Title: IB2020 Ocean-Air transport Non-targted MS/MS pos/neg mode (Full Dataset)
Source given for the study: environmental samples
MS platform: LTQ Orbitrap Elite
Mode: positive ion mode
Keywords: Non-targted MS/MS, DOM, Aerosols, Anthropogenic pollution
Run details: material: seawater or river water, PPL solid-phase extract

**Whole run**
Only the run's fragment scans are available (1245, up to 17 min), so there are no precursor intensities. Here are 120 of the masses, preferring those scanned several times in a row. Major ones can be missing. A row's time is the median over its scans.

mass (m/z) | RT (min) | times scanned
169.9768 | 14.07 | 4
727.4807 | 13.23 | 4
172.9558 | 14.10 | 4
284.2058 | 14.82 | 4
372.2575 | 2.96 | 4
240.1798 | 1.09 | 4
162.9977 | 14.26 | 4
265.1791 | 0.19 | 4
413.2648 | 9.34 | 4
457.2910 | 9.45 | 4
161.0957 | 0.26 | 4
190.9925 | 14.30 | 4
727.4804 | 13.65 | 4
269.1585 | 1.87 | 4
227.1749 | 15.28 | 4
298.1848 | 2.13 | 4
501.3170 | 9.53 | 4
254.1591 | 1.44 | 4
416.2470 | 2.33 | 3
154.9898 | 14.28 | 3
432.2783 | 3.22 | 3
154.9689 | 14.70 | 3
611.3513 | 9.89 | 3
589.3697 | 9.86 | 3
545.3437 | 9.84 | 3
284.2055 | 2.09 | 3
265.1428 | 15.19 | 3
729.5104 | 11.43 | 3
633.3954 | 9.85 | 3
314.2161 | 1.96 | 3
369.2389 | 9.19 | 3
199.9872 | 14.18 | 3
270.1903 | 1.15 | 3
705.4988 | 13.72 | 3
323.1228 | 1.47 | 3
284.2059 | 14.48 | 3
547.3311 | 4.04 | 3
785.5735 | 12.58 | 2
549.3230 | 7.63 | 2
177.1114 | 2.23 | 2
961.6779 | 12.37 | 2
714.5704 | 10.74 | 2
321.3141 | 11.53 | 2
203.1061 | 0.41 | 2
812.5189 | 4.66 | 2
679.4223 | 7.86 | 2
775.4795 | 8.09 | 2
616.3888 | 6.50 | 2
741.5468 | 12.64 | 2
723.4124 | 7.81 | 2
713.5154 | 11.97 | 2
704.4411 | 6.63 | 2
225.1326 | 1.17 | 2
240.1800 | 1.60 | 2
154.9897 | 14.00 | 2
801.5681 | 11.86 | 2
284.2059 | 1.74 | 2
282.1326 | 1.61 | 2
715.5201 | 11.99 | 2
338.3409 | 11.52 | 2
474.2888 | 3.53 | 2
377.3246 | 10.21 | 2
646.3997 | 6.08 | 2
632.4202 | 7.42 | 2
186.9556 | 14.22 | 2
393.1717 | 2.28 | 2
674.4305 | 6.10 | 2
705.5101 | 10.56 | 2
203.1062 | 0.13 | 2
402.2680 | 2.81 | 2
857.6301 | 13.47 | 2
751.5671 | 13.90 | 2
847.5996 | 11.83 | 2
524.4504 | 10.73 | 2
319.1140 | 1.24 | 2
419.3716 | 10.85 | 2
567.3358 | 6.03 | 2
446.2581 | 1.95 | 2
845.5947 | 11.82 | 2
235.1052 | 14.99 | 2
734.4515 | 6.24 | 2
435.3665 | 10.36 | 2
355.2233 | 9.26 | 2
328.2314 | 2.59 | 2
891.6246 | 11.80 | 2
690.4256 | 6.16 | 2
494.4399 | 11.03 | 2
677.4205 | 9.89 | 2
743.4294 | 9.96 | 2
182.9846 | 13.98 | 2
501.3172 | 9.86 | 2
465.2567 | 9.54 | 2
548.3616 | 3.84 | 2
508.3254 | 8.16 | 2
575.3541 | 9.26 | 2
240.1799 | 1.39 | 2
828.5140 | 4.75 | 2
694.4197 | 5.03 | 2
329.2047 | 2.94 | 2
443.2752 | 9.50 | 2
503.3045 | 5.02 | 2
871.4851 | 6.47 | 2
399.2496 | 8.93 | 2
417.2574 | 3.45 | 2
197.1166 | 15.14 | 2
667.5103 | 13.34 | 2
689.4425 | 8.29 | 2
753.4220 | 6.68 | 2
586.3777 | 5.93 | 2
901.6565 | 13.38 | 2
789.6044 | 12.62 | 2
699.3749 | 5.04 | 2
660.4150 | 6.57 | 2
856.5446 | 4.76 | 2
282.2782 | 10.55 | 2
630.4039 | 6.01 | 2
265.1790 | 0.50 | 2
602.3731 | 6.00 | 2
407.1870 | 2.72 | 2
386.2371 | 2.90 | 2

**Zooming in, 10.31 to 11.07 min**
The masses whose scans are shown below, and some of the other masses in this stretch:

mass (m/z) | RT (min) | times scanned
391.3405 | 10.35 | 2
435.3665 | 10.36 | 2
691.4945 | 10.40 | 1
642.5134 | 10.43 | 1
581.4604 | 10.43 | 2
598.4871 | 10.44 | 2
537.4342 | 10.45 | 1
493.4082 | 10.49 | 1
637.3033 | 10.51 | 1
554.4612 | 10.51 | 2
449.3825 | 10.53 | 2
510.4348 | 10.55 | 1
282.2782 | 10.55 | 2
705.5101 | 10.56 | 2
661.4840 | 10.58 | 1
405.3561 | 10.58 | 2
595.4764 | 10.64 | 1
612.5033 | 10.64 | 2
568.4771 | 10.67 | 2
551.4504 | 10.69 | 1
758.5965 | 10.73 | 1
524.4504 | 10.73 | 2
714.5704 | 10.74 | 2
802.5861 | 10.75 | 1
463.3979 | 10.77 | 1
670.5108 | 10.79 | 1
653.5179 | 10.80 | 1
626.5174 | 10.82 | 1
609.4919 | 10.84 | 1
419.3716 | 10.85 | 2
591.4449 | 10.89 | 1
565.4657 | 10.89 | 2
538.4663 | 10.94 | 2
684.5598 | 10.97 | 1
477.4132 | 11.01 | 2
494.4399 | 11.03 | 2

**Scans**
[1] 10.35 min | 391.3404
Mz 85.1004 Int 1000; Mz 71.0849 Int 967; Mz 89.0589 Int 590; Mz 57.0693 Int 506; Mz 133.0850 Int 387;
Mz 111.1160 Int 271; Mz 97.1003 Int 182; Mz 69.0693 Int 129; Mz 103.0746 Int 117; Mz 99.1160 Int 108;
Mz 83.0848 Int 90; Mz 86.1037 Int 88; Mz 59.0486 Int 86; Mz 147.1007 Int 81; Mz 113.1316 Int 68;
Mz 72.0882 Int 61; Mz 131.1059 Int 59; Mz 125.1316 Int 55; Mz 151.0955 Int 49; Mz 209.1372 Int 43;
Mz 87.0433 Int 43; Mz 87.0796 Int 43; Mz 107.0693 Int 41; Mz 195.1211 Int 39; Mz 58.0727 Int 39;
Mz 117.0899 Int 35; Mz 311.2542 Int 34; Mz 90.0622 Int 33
Ion C22H47O5+, likely [M+H]+ of C22H46O5; structure open. Estimated probability 0.97. Class: Organooxygen compounds.
Ranked candidates for C22H46O5 [M+H]+:
2-[2-[2-(2-tetradecoxyethoxy)ethoxy]ethoxy]ethanol, CCCCCCCCCCCCCCOCCOCCOCCOCCO: 0.16
CCCCCCCCCCCCCOCC(C)OCCOCCOCCO (in silico): 0.03
other: 0.81
Peak assignments:
m/z 209.1372 C9H21O5+
m/z 151.0955 C6H15O4+
m/z 147.1007 C7H15O3+
m/z 131.1059 C7H15O2+
m/z 125.1316 C9H17+
m/z 113.1316 C8H17+
m/z 111.1160 C8H15+
m/z 107.0693 C4H11O3+
m/z 103.0746 C5H11O2+
m/z 99.1160 C7H15+
m/z 97.1003 C7H13+
m/z 87.0796 C5H11O+
m/z 87.0433 C4H7O2+
m/z 85.1004 C6H13+
m/z 83.0848 C6H11+
m/z 71.0849 C5H11+
m/z 69.0693 C5H9+
m/z 59.0486 C3H7O+
m/z 57.0693 C4H9+

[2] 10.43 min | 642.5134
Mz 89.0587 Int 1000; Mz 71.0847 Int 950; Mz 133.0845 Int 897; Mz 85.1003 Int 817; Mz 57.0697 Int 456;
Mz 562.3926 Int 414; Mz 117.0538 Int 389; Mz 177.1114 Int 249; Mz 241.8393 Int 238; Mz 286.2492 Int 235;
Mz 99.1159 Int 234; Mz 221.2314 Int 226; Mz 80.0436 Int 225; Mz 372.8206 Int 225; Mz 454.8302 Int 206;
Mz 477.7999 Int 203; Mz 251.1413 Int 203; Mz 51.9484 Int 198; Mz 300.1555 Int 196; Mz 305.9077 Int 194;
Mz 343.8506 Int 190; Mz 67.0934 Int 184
Ion C33H72NO10+, likely [M+NH4]+ of C33H68O10; structure open. Estimated probability 1.00.
Ranked candidates for C33H68O10 [M+NH4]+:
CCCCCCCCCCCCCCCOCCOCCOCCOCCOCCOCCOCCOCCOCCO: 0.46
CCCCCCCCCCCCCOCC(CC)OCCOCCOCCOCCOCCOCCOCCOCCO: 0.09
other: 0.45
Peak assignments:
m/z 300.1555 C15H24O6+•
m/z 251.1413 C18H19O+
m/z 177.1114 C8H17O4+
m/z 133.0845 C6H13O3+
m/z 117.0538 C5H9O3+
m/z 99.1159 C7H15+
m/z 89.0587 C4H9O2+
m/z 85.1003 C6H13+
m/z 71.0847 C5H11+
m/z 57.0697 C4H9+

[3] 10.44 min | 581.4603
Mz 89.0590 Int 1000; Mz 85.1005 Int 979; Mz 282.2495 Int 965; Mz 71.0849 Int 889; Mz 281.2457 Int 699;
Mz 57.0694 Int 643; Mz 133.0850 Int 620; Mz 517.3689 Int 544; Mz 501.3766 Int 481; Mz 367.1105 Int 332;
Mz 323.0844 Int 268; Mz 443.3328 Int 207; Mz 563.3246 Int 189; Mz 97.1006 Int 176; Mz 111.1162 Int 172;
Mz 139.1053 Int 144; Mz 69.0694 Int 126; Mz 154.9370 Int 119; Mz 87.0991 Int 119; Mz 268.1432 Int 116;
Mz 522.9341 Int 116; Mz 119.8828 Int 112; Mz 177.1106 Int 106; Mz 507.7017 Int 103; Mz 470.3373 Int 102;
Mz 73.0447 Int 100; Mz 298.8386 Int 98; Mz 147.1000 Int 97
Ion formula probably C31H65O9+. Estimated probability 0.61.
Ranked candidates for C31H64O9 [M+H]+:
CCCCCCCCCCCCCCCOCCOCCOCCOCCOCCOCCOCCOCCO: 0.17
CCCCCCCCCCCCCOCC(C)OCC(C)OCCOCCOCCOCCOCCOCCO: 0.10
CCCCCCCCCCCCOCC(C)OCC(C)OCC(C)OCCOCCOCCOCCOCCO: 0.06
other: 0.67
Peak assignments:
m/z 501.3766 C28H53O7+
m/z 281.2457 C18H33O2+
m/z 147.1000 C7H15O3+
m/z 111.1162 C8H15+
m/z 97.1006 C7H13+
m/z 85.1005 C6H13+
m/z 71.0849 C5H11+
m/z 69.0694 C5H9+
m/z 57.0694 C4H9+

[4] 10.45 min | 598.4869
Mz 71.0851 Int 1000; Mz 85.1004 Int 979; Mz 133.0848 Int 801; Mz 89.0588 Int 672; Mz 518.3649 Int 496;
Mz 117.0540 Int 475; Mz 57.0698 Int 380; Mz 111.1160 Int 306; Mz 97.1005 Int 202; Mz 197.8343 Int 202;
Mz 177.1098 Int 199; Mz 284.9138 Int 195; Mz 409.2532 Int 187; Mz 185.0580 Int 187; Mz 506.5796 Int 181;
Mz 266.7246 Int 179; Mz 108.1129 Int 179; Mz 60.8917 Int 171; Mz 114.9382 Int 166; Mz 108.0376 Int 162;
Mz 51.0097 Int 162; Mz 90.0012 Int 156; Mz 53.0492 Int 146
Ion C31H68NO9+, likely [M+NH4]+ of C31H64O9; structure open. Estimated probability 0.89.
Ranked candidates for C31H64O9 [M+NH4]+:
CCCCCCCCCCCCCCCOCCOCCOCCOCCOCCOCCOCCOCCO: 0.46
CCCCCCCCCCOCCOCCOCCOCCOCCOCCOCCOCCOCCCCC: 0.04
CCCCCCCCCCOCCOCCOCCOCCOCCOCCOCCOCCOCC(C)CC: 0.04
other: 0.46
Peak assignments:
m/z 117.0540 C5H9O3+
m/z 111.1160 C8H15+
m/z 97.1005 C7H13+
m/z 85.1004 C6H13+
m/z 71.0851 C5H11+
m/z 57.0698 C4H9+

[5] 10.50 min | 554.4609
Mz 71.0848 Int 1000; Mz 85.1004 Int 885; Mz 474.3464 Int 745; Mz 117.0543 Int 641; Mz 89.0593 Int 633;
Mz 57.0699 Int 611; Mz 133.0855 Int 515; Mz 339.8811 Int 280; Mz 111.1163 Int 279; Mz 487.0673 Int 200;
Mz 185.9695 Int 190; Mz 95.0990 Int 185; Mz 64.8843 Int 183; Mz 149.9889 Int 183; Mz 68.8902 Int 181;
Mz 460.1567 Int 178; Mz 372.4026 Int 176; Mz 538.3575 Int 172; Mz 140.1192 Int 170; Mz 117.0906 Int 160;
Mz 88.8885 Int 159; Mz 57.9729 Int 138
Ion C29H64NO8+, likely [M+NH4]+ of C29H60O8; structure open. Estimated probability 0.79.
Peak assignments:
m/z 117.0906 C6H13O2+
m/z 117.0543 C5H9O3+
m/z 111.1163 C8H15+
m/z 85.1004 C6H13+
m/z 71.0848 C5H11+
m/z 57.0699 C4H9+

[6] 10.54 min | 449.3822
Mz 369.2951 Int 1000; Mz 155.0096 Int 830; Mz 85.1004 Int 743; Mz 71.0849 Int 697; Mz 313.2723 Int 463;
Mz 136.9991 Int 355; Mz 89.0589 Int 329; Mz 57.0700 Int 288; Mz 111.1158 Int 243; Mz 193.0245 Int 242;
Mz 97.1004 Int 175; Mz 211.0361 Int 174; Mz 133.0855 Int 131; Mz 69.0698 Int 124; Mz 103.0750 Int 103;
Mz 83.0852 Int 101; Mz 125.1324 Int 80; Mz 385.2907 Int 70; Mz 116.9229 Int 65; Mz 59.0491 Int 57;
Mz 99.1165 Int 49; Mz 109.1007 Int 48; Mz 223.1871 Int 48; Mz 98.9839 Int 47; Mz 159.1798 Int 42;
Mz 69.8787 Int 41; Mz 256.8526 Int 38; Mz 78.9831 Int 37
Ion formula probably C25H53O6+. This scan alone may not settle the call.

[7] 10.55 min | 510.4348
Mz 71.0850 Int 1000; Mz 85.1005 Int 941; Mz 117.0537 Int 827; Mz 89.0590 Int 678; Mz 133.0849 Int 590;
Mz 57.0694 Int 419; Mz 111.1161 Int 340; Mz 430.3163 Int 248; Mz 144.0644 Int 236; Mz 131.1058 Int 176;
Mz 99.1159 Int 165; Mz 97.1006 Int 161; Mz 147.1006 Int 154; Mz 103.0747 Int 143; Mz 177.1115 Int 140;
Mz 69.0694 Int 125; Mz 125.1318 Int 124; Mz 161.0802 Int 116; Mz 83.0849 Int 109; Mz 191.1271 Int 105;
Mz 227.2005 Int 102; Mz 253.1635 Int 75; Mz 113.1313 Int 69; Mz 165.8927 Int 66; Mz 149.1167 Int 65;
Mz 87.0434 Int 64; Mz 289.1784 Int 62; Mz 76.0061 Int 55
The ion is C27H60NO7+. Estimated probability 0.98. Class: Organooxygen compounds.
Peak assignments:
m/z 253.1635 C11H25O6+
m/z 191.1271 C9H19O4+
m/z 161.0802 C7H13O4+
m/z 149.1167 C7H17O3+
m/z 147.1006 C7H15O3+
m/z 131.1058 C7H15O2+
m/z 125.1318 C9H17+
m/z 117.0537 C5H9O3+
m/z 113.1313 C8H17+
m/z 111.1161 C8H15+
m/z 103.0747 C5H11O2+
m/z 99.1159 C7H15+
m/z 97.1006 C7H13+
m/z 87.0434 C4H7O2+
m/z 85.1005 C6H13+
m/z 83.0849 C6H11+
m/z 71.0850 C5H11+
m/z 69.0694 C5H9+
m/z 57.0694 C4H9+

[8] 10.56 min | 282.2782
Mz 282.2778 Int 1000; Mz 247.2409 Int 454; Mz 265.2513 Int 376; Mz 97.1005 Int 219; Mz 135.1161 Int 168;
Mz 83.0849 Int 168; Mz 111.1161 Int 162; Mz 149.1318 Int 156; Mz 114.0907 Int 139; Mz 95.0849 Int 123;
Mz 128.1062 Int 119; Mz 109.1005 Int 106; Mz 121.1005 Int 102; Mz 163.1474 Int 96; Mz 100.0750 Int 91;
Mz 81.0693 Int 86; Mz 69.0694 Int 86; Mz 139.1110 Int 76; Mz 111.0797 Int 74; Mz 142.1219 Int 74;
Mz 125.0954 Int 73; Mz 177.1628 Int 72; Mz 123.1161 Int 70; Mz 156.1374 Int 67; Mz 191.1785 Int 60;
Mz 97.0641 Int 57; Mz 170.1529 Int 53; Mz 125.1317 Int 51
A weak lead: FA 18:1 amide, C18H35NO, [M+H]+. Estimated probability 0.53.
Peak assignments:
m/z 282.2778 C18H36NO+ (precursor)
m/z 265.2513 C18H33O+
m/z 247.2409 C18H31+
m/z 170.1529 C10H20NO+
m/z 156.1374 C9H18NO+
m/z 149.1318 C11H17+
m/z 142.1219 C8H16NO+
m/z 139.1110 C9H15O+
m/z 135.1161 C10H15+
m/z 128.1062 C7H14NO+
m/z 125.1317 C9H17+
m/z 125.0954 C8H13O+
m/z 123.1161 C9H15+
m/z 121.1005 C9H13+
m/z 114.0907 C6H12NO+
m/z 111.1161 C8H15+
m/z 111.0797 C7H11O+
m/z 109.1005 C8H13+
m/z 100.0750 C5H10NO+
m/z 97.1005 C7H13+
m/z 97.0641 C6H9O+
m/z 95.0849 C7H11+
m/z 83.0849 C6H11+
m/z 81.0693 C6H9+
m/z 69.0694 C5H9+

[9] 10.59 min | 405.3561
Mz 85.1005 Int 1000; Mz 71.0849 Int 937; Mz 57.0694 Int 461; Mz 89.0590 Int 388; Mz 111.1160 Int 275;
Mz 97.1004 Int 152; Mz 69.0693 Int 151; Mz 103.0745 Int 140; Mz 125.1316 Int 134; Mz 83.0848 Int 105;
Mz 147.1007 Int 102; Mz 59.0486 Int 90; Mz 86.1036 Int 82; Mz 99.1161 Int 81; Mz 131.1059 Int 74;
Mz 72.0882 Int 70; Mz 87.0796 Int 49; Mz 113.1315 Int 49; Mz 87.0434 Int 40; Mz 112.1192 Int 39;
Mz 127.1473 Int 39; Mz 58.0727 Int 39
Ion C23H49O5+, likely [M+H]+ of C23H48O5; structure open. Estimated probability 0.80.
Peak assignments:
m/z 147.1007 C7H15O3+
m/z 131.1059 C7H15O2+
m/z 125.1316 C9H17+
m/z 113.1315 C8H17+
m/z 111.1160 C8H15+
m/z 103.0745 C5H11O2+
m/z 99.1161 C7H15+
m/z 97.1004 C7H13+
m/z 87.0796 C5H11O+
m/z 85.1005 C6H13+
m/z 83.0848 C6H11+
m/z 71.0849 C5H11+
m/z 69.0693 C5H9+
m/z 59.0486 C3H7O+
m/z 57.0694 C4H9+

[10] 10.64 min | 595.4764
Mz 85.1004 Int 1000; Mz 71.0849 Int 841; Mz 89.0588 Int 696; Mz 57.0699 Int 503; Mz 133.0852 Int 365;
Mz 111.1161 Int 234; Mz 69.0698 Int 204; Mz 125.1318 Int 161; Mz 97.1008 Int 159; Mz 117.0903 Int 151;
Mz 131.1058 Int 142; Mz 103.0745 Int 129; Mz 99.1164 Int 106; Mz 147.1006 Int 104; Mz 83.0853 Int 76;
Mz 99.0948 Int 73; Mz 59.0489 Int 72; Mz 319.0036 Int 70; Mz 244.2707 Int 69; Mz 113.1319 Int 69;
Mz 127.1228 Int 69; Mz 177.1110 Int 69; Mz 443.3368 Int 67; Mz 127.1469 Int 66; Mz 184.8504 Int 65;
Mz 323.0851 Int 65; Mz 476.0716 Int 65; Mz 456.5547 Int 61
Ion C32H67O9+, likely [M+H]+ of C32H66O9; structure open. Estimated probability 0.95.
Ranked candidates for C32H66O9 [M+H]+:
CCCCCCCCCCCCCCCCOCCOCCOCCOCCOCCOCCOCCOCCO: 0.49
other: 0.51
Peak assignments:
m/z 147.1006 C7H15O3+
m/z 131.1058 C7H15O2+
m/z 127.1469 C9H19+
m/z 125.1318 C9H17+
m/z 117.0903 C6H13O2+
m/z 113.1319 C8H17+
m/z 111.1161 C8H15+
m/z 103.0745 C5H11O2+
m/z 99.1164 C7H15+
m/z 97.1008 C7H13+
m/z 85.1004 C6H13+
m/z 83.0853 C6H11+
m/z 71.0849 C5H11+
m/z 69.0698 C5H9+
m/z 59.0489 C3H7O+
m/z 57.0699 C4H9+

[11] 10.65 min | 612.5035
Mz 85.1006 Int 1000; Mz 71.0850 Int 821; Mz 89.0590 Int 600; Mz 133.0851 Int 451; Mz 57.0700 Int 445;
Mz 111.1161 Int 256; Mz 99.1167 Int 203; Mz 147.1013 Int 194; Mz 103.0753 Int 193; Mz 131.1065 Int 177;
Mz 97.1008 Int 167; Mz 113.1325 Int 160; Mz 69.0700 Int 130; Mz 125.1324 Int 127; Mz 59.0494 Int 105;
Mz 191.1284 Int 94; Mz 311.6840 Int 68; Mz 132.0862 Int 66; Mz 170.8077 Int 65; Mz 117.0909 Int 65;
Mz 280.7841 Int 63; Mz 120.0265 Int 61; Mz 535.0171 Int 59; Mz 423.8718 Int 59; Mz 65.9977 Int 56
Elutes with scan 10, and together they fit one molecule, C32H66O9, as [M+H]+ there and [M+NH4]+ here. That would make the ion C32H70NO9+.
Ranked candidates for C32H66O9 [M+NH4]+:
CCCCCCCCCCCCCOCC(C)OCC(C)OCC(C)OCCOCCOCCOCCOCCO: 0.16
CCCCCCCCCCCCCOCCOCCOCCOCCOCCOCCOCCOCCOC(C)C: 0.10
CCCCCCCCCCCCCCCCOCCOCCOCCOCCOCCOCCOCCOCCO: 0.06
other: 0.68
Peak assignments:
m/z 147.1013 C7H15O3+
m/z 131.1065 C7H15O2+
m/z 125.1324 C9H17+
m/z 117.0909 C6H13O2+
m/z 113.1325 C8H17+
m/z 111.1161 C8H15+
m/z 103.0753 C5H11O2+
m/z 99.1167 C7H15+
m/z 97.1008 C7H13+
m/z 85.1006 C6H13+
m/z 71.0850 C5H11+
m/z 69.0700 C5H9+
m/z 59.0494 C3H7O+
m/z 57.0700 C4H9+

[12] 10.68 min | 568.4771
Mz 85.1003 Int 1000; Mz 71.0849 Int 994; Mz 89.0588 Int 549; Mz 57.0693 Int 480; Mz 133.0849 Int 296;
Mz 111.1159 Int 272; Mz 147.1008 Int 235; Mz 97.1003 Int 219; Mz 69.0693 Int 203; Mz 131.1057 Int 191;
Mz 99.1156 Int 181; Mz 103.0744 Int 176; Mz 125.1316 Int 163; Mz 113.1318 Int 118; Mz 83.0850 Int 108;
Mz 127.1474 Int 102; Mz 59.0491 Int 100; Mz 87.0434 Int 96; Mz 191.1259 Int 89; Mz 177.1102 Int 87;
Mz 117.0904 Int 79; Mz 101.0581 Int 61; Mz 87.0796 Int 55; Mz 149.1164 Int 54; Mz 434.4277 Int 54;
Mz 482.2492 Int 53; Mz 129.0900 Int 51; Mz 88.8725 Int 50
Ion C30H66NO8+, likely [M+NH4]+ of C30H62O8; structure open. Estimated probability 0.97.
Ranked candidates for C30H62O8 [M+NH4]+:
CCCCCCCCCCCCCOCC(C)OCC(C)OCC(C)OCCOCCOCCOCCO: 0.20
CCCCCCCCCCCCCOCCOCCOCCOCCOCCOCCOCCOC(C)C: 0.05
other: 0.75
Peak assignments:
m/z 191.1259 C9H19O4+
m/z 149.1164 C7H17O3+
m/z 147.1008 C7H15O3+
m/z 131.1057 C7H15O2+
m/z 129.0900 C7H13O2+
m/z 127.1474 C9H19+
m/z 125.1316 C9H17+
m/z 117.0904 C6H13O2+
m/z 113.1318 C8H17+
m/z 111.1159 C8H15+
m/z 103.0744 C5H11O2+
m/z 101.0581 C5H9O2+
m/z 99.1156 C7H15+
m/z 97.1003 C7H13+
m/z 87.0796 C5H11O+
m/z 87.0434 C4H7O2+
m/z 85.1003 C6H13+
m/z 83.0850 C6H11+
m/z 71.0849 C5H11+
m/z 69.0693 C5H9+
m/z 59.0491 C3H7O+
m/z 57.0693 C4H9+

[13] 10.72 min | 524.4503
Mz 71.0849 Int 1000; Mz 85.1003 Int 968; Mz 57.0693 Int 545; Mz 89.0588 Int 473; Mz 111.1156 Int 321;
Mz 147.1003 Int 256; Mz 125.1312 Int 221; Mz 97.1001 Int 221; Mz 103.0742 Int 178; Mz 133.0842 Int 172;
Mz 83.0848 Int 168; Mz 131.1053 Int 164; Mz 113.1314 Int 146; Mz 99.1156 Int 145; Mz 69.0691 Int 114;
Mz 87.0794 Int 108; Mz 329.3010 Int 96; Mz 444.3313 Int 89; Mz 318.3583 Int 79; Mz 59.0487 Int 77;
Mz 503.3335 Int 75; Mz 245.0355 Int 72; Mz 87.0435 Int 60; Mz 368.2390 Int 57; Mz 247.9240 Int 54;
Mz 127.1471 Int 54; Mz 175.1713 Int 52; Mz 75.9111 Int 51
Ion C28H62NO7+, likely [M+NH4]+ of C28H58O7; structure open. Estimated probability 0.93.
Ranked candidates for C28H58O7 [M+NH4]+:
CCCCCCCCCCCCCOCC(C)OCC(C)OCC(C)OCCOCCOCCO: 0.21
other: 0.79
Peak assignments:
m/z 147.1003 C7H15O3+
m/z 131.1053 C7H15O2+
m/z 127.1471 C9H19+
m/z 125.1312 C9H17+
m/z 113.1314 C8H17+
m/z 111.1156 C8H15+
m/z 103.0742 C5H11O2+
m/z 99.1156 C7H15+
m/z 97.1001 C7H13+
m/z 87.0794 C5H11O+
m/z 87.0435 C4H7O2+
m/z 85.1003 C6H13+
m/z 83.0848 C6H11+
m/z 71.0849 C5H11+
m/z 69.0691 C5H9+
m/z 59.0487 C3H7O+
m/z 57.0693 C4H9+

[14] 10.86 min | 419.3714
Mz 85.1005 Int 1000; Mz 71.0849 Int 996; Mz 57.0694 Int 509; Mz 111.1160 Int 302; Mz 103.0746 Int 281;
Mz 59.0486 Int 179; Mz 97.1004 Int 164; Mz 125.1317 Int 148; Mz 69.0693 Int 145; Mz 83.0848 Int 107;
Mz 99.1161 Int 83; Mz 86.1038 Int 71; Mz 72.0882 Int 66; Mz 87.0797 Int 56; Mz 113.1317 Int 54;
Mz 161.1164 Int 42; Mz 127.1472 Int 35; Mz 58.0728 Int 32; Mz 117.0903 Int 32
Ion C24H51O5+, likely [M+H]+ of C24H50O5; structure open. Estimated probability 0.93. Class: Organooxygen compounds.
Ranked candidates for C24H50O5 [M+H]+:
CCCCCCCCCCCCOCC(C)OCC(C)OCC(C)OCC(C)O: 0.09
CCCCCCCCCCCCCOCC(C)OCC(C)OCC(C)OCCO (in silico): 0.03
other: 0.88
Peak assignments:
m/z 161.1164 C8H17O3+
m/z 125.1317 C9H17+
m/z 113.1317 C8H17+
m/z 111.1160 C8H15+
m/z 103.0746 C5H11O2+
m/z 99.1161 C7H15+
m/z 97.1004 C7H13+
m/z 87.0797 C5H11O+
m/z 85.1005 C6H13+
m/z 83.0848 C6H11+
m/z 71.0849 C5H11+
m/z 69.0693 C5H9+
m/z 59.0486 C3H7O+
m/z 57.0694 C4H9+

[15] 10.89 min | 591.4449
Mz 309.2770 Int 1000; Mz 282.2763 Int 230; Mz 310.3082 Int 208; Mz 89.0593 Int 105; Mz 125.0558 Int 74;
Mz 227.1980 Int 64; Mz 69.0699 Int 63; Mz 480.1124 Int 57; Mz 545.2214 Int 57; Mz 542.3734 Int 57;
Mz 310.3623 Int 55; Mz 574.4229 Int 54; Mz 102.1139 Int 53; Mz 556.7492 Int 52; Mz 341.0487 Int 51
Ion formula probably C32H63O9+. Another ion of the same compound would help confirm this. Estimated probability 0.57.
Peak assignments:
m/z 309.2770 C20H37O2+
m/z 227.1980 C14H27O2+
m/z 69.0699 C5H9+

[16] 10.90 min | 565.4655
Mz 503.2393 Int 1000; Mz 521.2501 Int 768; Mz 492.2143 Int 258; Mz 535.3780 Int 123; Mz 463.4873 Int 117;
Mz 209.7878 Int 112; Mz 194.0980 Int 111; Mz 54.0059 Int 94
The ion is C31H65O8+. This scan alone may not settle the call.

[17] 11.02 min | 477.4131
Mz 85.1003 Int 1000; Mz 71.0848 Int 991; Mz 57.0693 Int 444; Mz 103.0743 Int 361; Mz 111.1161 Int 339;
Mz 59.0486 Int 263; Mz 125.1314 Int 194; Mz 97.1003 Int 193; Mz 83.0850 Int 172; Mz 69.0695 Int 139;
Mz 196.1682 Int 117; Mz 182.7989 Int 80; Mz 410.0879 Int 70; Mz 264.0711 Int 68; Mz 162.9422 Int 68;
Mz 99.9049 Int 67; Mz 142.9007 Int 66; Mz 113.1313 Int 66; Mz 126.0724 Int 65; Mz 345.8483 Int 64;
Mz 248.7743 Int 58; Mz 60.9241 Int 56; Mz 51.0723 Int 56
Ion formula probably C27H57O6+. Estimated probability 0.53.
Ranked candidates for C27H56O6 [M+H]+:
CCCCCCCCCCCCCCOCC(C)OCC(C)OCC(C)OCCOCCO: 0.06
CCCCCCCCCCCCOCC(C)OCC(C)OCC(C)OCC(C)OCC(C)O (in silico): 0.05
CCCCCCCCCCCCCOCC(C)OCC(C)OCC(C)OCC(C)OCCO (in silico): 0.04
other: 0.85
Peak assignments:
m/z 125.1314 C9H17+
m/z 113.1313 C8H17+
m/z 111.1161 C8H15+
m/z 103.0743 C5H11O2+
m/z 97.1003 C7H13+
m/z 85.1003 C6H13+
m/z 83.0850 C6H11+
m/z 71.0848 C5H11+
m/z 69.0695 C5H9+
m/z 59.0486 C3H7O+
m/z 57.0693 C4H9+

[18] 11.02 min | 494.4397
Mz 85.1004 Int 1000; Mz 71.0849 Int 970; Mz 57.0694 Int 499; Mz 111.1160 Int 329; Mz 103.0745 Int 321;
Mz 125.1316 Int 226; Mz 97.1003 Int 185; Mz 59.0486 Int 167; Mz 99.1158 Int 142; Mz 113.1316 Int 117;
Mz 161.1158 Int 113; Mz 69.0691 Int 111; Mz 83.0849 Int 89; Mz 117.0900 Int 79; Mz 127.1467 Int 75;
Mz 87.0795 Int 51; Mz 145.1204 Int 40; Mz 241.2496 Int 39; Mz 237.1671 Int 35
Ion C27H60NO6+, likely [M+NH4]+ of C27H56O6; structure open. Estimated probability 0.95. Class: Organooxygen compounds.
Peak assignments:
m/z 161.1158 C8H17O3+
m/z 145.1204 C8H17O2+
m/z 127.1467 C9H19+
m/z 125.1316 C9H17+
m/z 117.0900 C6H13O2+
m/z 113.1316 C8H17+
m/z 111.1160 C8H15+
m/z 103.0745 C5H11O2+
m/z 99.1158 C7H15+
m/z 97.1003 C7H13+
m/z 87.0795 C5H11O+
m/z 85.1004 C6H13+
m/z 83.0849 C6H11+
m/z 71.0849 C5H11+
m/z 69.0691 C5H9+
m/z 59.0486 C3H7O+
m/z 57.0694 C4H9+

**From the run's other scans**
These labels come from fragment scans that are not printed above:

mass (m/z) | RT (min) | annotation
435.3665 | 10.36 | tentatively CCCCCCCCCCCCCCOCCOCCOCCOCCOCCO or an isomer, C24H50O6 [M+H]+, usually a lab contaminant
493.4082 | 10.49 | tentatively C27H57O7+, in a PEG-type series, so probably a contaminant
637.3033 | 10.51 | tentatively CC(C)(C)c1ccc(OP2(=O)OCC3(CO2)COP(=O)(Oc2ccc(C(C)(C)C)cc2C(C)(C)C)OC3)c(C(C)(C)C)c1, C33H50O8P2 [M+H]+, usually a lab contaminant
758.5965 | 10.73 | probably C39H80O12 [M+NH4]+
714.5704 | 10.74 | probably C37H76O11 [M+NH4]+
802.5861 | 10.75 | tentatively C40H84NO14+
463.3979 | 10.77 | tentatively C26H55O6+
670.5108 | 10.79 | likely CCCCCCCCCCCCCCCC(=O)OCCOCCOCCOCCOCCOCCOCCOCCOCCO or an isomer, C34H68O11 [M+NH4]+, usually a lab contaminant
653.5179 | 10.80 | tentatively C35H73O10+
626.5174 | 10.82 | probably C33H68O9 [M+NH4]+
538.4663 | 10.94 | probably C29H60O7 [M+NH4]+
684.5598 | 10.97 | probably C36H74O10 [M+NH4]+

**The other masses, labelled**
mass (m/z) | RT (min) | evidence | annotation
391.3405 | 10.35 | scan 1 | probably C22H46O5 [M+H]+
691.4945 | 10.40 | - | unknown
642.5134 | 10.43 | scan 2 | probably C33H68O10 [M+NH4]+
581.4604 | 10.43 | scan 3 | tentatively C31H65O9+, in a PEG-type series, so probably a contaminant
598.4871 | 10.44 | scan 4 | probably C31H64O9 [M+NH4]+
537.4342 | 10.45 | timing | probably [M+H]+ of the molecule that gives 554.4612 (C29H60O8)
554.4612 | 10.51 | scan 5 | probably C29H60O8 [M+NH4]+
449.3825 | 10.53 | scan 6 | tentatively C25H53O6+, in a PEG-type series, so probably a contaminant
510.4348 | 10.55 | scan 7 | C27H60NO7+
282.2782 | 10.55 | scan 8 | tentatively FA 18:1 amide, C18H35NO [M+H]+, usually a lab contaminant
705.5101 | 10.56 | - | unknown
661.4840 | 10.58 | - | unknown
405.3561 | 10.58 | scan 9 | probably C23H48O5 [M+H]+, in a PEG-type series, so probably a contaminant
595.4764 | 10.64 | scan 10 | probably C32H66O9 [M+H]+
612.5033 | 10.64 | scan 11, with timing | probably [M+NH4]+ of the molecule that gives 595.4764 (C32H66O9)
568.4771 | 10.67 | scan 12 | probably C30H62O8 [M+NH4]+
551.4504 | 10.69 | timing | probably [M+H]+ of the molecule that gives 568.4771 (C30H62O8)
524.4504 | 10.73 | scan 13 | probably C28H58O7 [M+NH4]+
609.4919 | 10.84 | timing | probably [M+H]+ of the molecule that gives 626.5174 (C33H68O9)
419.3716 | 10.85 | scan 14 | probably C24H50O5 [M+H]+
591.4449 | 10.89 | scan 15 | tentatively C32H63O9+
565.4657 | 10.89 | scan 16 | probably C31H65O8+
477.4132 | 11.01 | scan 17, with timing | probably [M+H]+ of the molecule that gives 494.4399 (C27H56O6)
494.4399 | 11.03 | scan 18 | probably C27H56O6 [M+NH4]+

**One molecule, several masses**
- At 10.51 min, 2 masses probably come from one molecule, C29H60O8: 554.4612 [M+NH4]+ and 537.4342 [M+H]+.
- At 10.64 min, 2 masses probably come from one molecule, C32H66O9: 595.4764 [M+H]+ and 612.5033 [M+NH4]+.
- At 10.67 min, 2 masses probably come from one molecule, C30H62O8: 568.4771 [M+NH4]+ and 551.4504 [M+H]+.
- At 10.82 min, 2 masses probably come from one molecule, C33H68O9: 626.5174 [M+NH4]+ and 609.4919 [M+H]+.
- At 11.03 min, 2 masses probably come from one molecule, C27H56O6: 494.4399 [M+NH4]+ and 477.4132 [M+H]+.